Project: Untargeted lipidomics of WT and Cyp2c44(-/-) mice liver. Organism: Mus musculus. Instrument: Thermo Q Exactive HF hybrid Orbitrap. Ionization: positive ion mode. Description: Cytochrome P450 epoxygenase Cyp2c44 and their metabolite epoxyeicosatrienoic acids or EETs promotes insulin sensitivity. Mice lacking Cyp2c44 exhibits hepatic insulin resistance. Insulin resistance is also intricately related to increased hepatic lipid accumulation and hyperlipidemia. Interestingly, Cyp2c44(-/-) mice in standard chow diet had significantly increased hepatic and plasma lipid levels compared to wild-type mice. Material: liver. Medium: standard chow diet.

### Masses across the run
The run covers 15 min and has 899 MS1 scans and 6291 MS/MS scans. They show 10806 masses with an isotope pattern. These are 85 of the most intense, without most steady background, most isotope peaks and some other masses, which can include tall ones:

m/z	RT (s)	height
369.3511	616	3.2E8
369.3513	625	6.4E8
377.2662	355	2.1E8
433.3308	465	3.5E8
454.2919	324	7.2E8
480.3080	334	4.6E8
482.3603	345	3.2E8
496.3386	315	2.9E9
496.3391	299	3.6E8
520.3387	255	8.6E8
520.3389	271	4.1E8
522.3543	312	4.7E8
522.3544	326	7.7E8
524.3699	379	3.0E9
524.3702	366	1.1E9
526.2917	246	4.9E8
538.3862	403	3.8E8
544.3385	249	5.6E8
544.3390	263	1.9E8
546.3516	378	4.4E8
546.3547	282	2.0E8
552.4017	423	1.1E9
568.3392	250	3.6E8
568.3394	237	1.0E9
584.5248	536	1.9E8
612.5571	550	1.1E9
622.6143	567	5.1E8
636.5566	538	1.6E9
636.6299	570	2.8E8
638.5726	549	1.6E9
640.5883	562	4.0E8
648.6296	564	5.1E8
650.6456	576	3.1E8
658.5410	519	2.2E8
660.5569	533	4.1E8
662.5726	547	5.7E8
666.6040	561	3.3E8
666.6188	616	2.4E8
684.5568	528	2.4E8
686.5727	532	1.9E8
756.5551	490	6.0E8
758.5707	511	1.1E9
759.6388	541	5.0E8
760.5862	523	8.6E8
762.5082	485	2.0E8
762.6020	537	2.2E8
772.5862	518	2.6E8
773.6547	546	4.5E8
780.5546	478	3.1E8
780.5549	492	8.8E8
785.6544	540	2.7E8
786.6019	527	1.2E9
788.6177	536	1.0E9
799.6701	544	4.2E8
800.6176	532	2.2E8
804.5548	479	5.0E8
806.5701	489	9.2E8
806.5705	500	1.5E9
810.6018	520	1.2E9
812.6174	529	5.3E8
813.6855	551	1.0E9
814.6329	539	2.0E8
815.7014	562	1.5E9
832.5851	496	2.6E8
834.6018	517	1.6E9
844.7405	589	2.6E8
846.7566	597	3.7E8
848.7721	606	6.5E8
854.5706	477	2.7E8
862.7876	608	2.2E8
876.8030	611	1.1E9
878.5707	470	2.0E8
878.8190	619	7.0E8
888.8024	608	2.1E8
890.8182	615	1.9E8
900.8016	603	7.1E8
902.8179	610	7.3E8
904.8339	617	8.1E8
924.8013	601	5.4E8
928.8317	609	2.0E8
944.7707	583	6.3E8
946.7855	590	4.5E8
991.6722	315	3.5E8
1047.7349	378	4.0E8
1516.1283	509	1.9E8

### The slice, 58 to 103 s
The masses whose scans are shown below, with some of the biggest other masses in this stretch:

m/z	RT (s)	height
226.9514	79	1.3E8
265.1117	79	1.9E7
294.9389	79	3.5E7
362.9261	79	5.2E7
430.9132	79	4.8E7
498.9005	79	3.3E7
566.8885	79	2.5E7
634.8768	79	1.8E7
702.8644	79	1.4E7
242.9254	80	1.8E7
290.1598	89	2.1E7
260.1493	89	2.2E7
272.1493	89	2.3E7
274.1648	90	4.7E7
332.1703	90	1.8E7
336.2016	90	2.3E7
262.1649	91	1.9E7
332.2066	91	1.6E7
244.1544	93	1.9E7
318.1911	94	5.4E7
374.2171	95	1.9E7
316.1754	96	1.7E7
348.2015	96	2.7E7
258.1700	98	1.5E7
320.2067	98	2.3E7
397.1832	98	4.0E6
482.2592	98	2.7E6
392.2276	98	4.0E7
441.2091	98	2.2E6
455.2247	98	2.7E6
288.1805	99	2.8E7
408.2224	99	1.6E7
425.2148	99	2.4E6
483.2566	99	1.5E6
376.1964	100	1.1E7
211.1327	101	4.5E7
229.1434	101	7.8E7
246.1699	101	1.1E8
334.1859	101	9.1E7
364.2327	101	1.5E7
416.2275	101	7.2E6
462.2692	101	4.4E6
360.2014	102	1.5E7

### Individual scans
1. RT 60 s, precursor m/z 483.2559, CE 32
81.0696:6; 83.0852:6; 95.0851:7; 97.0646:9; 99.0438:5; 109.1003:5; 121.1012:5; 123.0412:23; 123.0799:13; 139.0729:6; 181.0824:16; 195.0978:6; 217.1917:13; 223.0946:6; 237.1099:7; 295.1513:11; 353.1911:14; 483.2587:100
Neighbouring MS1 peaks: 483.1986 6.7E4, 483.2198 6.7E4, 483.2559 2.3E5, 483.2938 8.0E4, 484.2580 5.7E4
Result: Best ion formula, uncertain: C23H40NaO9+. Estimated probability 0.61. The spectrum may be mixed.
Annotated peaks:
- 483.2587 precursor
- 353.1911 C17H30NaO6+
- 295.1513 C14H24NaO5+
- 237.1099 C11H18NaO4+
- 223.0946 C10H16NaO4+
- 195.0978 C9H16NaO3+
- 181.0824 C8H14NaO3+
- 139.0729 C6H12NaO2+
- 123.0412 C5H8NaO2+
- 109.1003 C8H13+
- 99.0438 C5H7O2+
- 97.0646 C6H9O+
- 95.0851 C7H11+
- 83.0852 C6H11+
- 81.0696 C6H9+

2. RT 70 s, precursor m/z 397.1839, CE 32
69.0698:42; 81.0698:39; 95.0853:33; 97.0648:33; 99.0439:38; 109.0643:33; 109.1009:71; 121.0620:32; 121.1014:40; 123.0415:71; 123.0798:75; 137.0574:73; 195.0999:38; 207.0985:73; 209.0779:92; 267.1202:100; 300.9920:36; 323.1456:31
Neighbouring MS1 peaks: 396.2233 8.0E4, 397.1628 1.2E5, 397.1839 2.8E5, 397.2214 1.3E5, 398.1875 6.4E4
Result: Best ion formula, uncertain: C18H30NaO8+. Estimated probability 0.70. The spectrum may be mixed.
Annotated peaks:
- 323.1456 C15H24NaO6+
- 267.1202 C12H20NaO5+
- 209.0779 C9H14NaO4+
- 207.0985 C10H16NaO3+
- 195.0999 C9H16NaO3+
- 137.0574 C6H10NaO2+
- 123.0415 C5H8NaO2+
- 121.0620 C6H10NaO+
- 109.1009 C8H13+
- 109.0643 C7H9O+
- 99.0439 C5H7O2+
- 97.0648 C6H9O+
- 95.0853 C7H11+
- 81.0698 C6H9+
- 69.0698 C5H9+

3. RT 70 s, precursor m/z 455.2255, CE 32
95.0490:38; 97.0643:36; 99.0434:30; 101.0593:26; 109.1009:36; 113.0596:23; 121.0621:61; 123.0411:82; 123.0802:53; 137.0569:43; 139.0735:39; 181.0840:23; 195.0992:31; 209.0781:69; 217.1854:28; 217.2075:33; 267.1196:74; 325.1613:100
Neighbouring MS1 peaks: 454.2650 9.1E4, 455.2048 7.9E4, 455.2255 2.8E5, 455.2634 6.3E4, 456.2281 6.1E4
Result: Small ions: 109.1009 C8H13+. Candidate ion formulas, none certain: C21H36NaO9+ 0.23. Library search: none.

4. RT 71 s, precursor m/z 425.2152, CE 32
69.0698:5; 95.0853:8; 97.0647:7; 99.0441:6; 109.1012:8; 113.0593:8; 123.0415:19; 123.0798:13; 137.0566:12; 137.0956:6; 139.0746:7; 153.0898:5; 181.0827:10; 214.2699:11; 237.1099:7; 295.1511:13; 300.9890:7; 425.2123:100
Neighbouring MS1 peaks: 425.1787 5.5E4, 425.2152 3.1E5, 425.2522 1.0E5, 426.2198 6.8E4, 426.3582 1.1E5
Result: Ion C20H34NaO8+, likely [M+Na]+ of C20H34O8; structure open. Estimated probability 0.73.
Annotated peaks:
- 425.2123 precursor
- 295.1511 C14H24NaO5+
- 237.1099 C11H18NaO4+
- 181.0827 C8H14NaO3+
- 153.0898 C9H13O2+
- 139.0746 C8H11O2+
- 137.0956 C9H13O+
- 137.0566 C6H10NaO2+
- 123.0415 C5H8NaO2+
- 113.0593 C6H9O2+
- 109.1012 C8H13+
- 99.0441 C5H7O2+
- 97.0647 C6H9O+
- 95.0853 C7H11+
- 69.0698 C5H9+

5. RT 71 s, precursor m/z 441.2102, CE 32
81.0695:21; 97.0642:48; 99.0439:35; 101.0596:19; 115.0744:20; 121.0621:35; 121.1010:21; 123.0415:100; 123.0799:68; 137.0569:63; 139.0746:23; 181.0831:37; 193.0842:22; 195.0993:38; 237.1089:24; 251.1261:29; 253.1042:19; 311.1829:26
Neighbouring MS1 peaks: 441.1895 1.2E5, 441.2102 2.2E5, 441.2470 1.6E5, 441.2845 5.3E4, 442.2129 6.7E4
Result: Ion C20H34NaO9+, likely [M+Na]+ of C20H34O9; structure open. Another ion of the same compound would help confirm this. Estimated probability 0.72. The spectrum may be mixed.
Annotated peaks:
- 253.1042 C11H18NaO5+
- 237.1089 C11H18NaO4+
- 195.0993 C9H16NaO3+
- 193.0842 C9H14NaO3+
- 181.0831 C8H14NaO3+
- 139.0746 C8H11O2+
- 137.0569 C6H10NaO2+
- 123.0415 C5H8NaO2+
- 121.0621 C6H10NaO+
- 115.0744 C6H11O2+
- 101.0596 C5H9O2+
- 99.0439 C5H7O2+
- 97.0642 C6H9O+
- 81.0695 C6H9+

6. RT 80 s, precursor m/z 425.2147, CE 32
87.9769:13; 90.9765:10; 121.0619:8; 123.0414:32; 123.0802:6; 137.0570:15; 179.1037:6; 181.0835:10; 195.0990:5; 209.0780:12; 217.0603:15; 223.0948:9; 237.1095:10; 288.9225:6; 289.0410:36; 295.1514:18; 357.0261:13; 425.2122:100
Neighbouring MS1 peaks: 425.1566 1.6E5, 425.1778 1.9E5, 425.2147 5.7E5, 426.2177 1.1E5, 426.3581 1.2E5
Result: Best ion formula, uncertain: C20H34NaO8+. Estimated probability 0.70. The spectrum may be mixed.
Annotated peaks:
- 425.2122 precursor
- 295.1514 C14H24NaO5+
- 237.1095 C11H18NaO4+
- 209.0780 C9H14NaO4+
- 195.0990 C9H16NaO3+
- 181.0835 C8H14NaO3+
- 179.1037 C9H16NaO2+
- 137.0570 C6H10NaO2+
- 123.0414 C5H8NaO2+
- 121.0619 C6H10NaO+

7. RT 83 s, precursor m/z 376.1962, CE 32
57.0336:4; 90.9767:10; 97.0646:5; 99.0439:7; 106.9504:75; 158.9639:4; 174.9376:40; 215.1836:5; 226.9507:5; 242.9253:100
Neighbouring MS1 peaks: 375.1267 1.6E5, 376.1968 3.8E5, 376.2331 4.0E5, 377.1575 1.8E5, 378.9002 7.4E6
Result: Best ion formula, uncertain: C17H30NO8+. The call may need more than this one scan. Some main peaks are unassigned, so the spectrum may be mixed. The spectrum may be mixed.

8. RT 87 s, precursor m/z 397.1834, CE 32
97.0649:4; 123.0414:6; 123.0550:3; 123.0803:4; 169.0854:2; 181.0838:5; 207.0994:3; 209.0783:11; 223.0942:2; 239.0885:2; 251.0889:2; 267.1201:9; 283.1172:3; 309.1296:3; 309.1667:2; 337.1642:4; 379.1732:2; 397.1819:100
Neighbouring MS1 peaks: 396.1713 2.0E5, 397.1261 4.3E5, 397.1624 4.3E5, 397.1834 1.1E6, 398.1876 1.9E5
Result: No confident formula. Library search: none. The spectrum may be mixed.

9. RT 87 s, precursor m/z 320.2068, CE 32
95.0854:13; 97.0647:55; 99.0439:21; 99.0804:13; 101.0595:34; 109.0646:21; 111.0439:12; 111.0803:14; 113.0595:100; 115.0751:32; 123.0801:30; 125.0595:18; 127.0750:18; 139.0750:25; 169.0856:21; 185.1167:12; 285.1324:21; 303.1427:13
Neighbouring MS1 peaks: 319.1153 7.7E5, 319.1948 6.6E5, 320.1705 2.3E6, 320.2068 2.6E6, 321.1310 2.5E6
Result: Best ion formula, uncertain: C15H30NO6+. Estimated probability 0.75. The spectrum may be mixed.
Annotated peaks:
- 185.1167 C10H17O3+
- 169.0856 C9H13O3+
- 139.0750 C8H11O2+
- 127.0750 C7H11O2+
- 125.0595 C7H9O2+
- 115.0751 C6H11O2+
- 113.0595 C6H9O2+
- 111.0803 C7H11O+
- 111.0439 C6H7O2+
- 109.0646 C7H9O+
- 101.0595 C5H9O2+
- 99.0804 C6H11O+
- 99.0439 C5H7O2+
- 97.0647 C6H9O+
- 95.0854 C7H11+

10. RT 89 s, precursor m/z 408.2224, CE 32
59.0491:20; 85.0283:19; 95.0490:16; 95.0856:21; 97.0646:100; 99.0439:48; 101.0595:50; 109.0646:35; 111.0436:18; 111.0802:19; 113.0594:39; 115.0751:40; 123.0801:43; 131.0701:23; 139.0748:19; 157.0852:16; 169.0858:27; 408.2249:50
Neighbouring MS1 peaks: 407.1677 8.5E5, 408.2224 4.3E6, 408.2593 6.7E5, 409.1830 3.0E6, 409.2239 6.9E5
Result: Ion C18H34NO9+, likely [M+NH4]+ of C18H30O9; structure open. Estimated probability 0.98.
Annotated peaks:
- 408.2249 precursor
- 169.0858 C9H13O3+
- 157.0852 C8H13O3+
- 139.0748 C8H11O2+
- 131.0701 C6H11O3+
- 115.0751 C6H11O2+
- 113.0594 C6H9O2+
- 111.0802 C7H11O+
- 111.0436 C6H7O2+
- 109.0646 C7H9O+
- 101.0595 C5H9O2+
- 99.0439 C5H7O2+
- 97.0646 C6H9O+
- 95.0856 C7H11+
- 95.0490 C6H7O+
- 85.0283 C4H5O2+
- 59.0491 C3H7O+

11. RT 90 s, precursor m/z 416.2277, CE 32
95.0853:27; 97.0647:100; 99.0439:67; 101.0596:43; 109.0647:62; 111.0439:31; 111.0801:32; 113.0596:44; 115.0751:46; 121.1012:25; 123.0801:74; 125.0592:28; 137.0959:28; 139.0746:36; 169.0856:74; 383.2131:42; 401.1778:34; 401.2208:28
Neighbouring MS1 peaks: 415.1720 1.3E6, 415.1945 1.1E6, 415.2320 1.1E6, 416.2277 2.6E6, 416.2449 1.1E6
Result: Best ion formula, uncertain: C18H35NNaO8+. Another ion of the same compound would help confirm this. Estimated probability 0.82. The spectrum may be mixed.
Annotated peaks:
- 169.0856 C9H13O3+
- 139.0746 C8H11O2+
- 137.0959 C9H13O+
- 125.0592 C7H9O2+
- 115.0751 C6H11O2+
- 113.0596 C6H9O2+
- 111.0801 C7H11O+
- 111.0439 C6H7O2+
- 109.0647 C7H9O+
- 101.0596 C5H9O2+
- 99.0439 C5H7O2+
- 97.0647 C6H9O+
- 95.0853 C7H11+

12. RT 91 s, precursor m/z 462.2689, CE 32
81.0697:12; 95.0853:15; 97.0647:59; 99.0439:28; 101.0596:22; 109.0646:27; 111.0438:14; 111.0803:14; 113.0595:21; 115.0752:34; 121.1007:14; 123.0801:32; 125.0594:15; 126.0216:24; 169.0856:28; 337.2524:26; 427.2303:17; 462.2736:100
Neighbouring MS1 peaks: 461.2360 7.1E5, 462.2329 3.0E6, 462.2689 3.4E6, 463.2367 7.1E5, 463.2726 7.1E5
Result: Small ions: 95.0853 C7H11+, 81.0697 C6H9+. Candidate ion formulas, none certain: C26H40NO4S+ 0.37. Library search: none. The spectrum may be mixed.

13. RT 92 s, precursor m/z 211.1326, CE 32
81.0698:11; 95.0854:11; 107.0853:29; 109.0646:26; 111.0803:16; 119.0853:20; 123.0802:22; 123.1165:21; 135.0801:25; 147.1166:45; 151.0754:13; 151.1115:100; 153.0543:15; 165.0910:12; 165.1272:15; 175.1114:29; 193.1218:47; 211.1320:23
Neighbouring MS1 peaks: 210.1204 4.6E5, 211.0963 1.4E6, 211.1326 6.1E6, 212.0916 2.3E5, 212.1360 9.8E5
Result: Ion formula C12H19O3+; adduct and structure open. Estimated probability 1.00.
Annotated peaks:
- 211.1320 precursor
- 193.1218 C12H17O2+
- 175.1114 C12H15O+
- 165.1272 C11H17O+
- 165.0910 C10H13O2+
- 153.0543 C8H9O3+
- 151.1115 C10H15O+
- 151.0754 C9H11O2+
- 147.1166 C11H15+
- 135.0801 C9H11O+
- 119.0853 C9H11+
- 111.0803 C7H11O+
- 109.0646 C7H9O+
- 107.0853 C8H11+
- 95.0854 C7H11+
- 81.0698 C6H9+

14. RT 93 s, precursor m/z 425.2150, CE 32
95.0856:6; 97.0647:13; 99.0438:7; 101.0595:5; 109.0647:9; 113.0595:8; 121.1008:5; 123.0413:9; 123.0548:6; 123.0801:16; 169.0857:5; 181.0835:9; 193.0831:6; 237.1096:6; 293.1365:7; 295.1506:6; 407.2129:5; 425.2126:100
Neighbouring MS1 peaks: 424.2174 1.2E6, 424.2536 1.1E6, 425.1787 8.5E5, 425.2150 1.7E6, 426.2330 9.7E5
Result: Ion C20H34NaO8+, likely [M+Na]+ of C20H34O8; structure open. This scan alone may not settle the call. Estimated probability 0.72. The spectrum may be mixed.
Annotated peaks:
- 425.2126 precursor
- 295.1506 C14H24NaO5+
- 293.1365 C14H22NaO5+
- 237.1096 C11H18NaO4+
- 193.0831 C9H14NaO3+
- 181.0835 C8H14NaO3+
- 169.0857 C9H13O3+
- 123.0413 C5H8NaO2+
- 113.0595 C6H9O2+
- 109.0647 C7H9O+
- 101.0595 C5H9O2+
- 99.0438 C5H7O2+
- 97.0647 C6H9O+
- 95.0856 C7H11+

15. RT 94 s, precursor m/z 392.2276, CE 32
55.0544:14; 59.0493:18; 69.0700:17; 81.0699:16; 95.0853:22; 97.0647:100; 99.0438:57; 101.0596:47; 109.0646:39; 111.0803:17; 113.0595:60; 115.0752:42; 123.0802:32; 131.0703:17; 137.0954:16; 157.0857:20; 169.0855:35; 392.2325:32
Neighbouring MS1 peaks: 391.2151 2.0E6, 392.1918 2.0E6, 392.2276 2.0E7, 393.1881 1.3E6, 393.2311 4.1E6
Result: Ion C18H34NO8+, likely [M+NH4]+ of C18H30O8; structure open. Estimated probability 0.96.
Annotated peaks:
- 169.0855 C9H13O3+
- 157.0857 C8H13O3+
- 137.0954 C9H13O+
- 131.0703 C6H11O3+
- 115.0752 C6H11O2+
- 113.0595 C6H9O2+
- 111.0803 C7H11O+
- 109.0646 C7H9O+
- 101.0596 C5H9O2+
- 99.0438 C5H7O2+
- 97.0647 C6H9O+
- 95.0853 C7H11+
- 81.0699 C6H9+
- 69.0700 C5H9+
- 59.0493 C3H7O+
- 55.0544 C4H7+

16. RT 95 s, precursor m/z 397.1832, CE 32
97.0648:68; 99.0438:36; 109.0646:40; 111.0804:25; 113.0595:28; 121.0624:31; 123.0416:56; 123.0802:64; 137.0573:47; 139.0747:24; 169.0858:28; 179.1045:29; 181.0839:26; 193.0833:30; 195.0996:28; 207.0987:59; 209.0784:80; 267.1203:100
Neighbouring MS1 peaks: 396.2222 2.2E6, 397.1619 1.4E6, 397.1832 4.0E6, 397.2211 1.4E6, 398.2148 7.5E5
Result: Candidate ion formulas, none certain: C18H30NaO8+ 0.20. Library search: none.

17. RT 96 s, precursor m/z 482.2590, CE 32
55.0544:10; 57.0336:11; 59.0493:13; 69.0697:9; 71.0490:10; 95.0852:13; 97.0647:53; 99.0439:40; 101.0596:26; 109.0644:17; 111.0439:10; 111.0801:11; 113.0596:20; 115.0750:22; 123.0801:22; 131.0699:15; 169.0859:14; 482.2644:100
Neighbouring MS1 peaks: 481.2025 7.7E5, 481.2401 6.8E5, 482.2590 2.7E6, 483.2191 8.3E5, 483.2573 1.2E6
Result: Small ions: 95.0852 C7H11+, 69.0697 C5H9+, 59.0493 C3H7O+, 57.0336 C3H5O+, 55.0544 C4H7+. Candidate ion formulas, none certain: C21H40NO11+ 0.48. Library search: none.

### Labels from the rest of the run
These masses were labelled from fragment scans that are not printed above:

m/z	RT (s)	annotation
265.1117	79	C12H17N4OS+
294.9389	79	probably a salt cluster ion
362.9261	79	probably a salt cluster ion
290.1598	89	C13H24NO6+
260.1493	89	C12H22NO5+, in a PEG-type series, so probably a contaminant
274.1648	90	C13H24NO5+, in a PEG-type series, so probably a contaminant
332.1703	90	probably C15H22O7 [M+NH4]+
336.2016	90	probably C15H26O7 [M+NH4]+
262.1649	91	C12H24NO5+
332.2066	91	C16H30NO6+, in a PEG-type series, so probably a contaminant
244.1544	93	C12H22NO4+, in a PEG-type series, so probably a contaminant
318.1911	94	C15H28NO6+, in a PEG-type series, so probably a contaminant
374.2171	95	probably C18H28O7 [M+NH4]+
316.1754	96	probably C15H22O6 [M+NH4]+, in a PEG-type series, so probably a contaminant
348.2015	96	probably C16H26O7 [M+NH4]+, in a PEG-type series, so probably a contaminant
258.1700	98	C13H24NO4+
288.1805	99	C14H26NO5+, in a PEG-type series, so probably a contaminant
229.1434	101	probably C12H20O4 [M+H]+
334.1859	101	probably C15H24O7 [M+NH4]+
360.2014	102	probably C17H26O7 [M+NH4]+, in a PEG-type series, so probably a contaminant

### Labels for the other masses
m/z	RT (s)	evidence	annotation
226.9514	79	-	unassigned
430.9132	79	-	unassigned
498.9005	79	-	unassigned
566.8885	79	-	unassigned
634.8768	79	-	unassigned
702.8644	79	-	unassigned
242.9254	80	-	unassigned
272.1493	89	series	likely a PEG-type polymer or detergent, one of a series with steps of C2H4O
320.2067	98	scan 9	tentatively C15H30NO6+ (the spectrum may be mixed)
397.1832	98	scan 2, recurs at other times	tentatively C18H30NaO8+ (the spectrum may be mixed) (perhaps background, or a peak's tail)
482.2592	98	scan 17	unassigned
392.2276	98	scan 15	probably C18H30O8 [M+NH4]+, in a PEG-type series, so probably a contaminant
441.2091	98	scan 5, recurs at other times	probably C20H34O9 [M+Na]+ (the spectrum may be mixed) (perhaps background, or a peak's tail)
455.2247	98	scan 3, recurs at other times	unassigned (perhaps background, or a peak's tail)
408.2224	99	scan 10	probably C18H30O9 [M+NH4]+, in a PEG-type series, so probably a contaminant
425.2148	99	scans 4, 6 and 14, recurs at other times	probably C20H34O8 [M+Na]+ (perhaps background, or a peak's tail)
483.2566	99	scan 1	tentatively C23H40NaO9+ (the spectrum may be mixed)
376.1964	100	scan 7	tentatively C17H30NO8+ (the spectrum may be mixed)
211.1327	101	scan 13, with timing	probably [M+H-H2O]+ of the molecule that gives 229.1434 (C12H20O4)
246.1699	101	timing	probably [M+NH4]+ of the molecule that gives 229.1434 (C12H20O4)
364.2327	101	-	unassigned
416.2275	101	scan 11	tentatively C18H35NNaO8+ (the spectrum may be mixed)
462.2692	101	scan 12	unassigned

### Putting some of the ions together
- At 101 s, 3 masses probably come from one molecule, C12H20O4: 229.1434 [M+H]+, 246.1699 [M+NH4]+ and 211.1327 [M+H-H2O]+.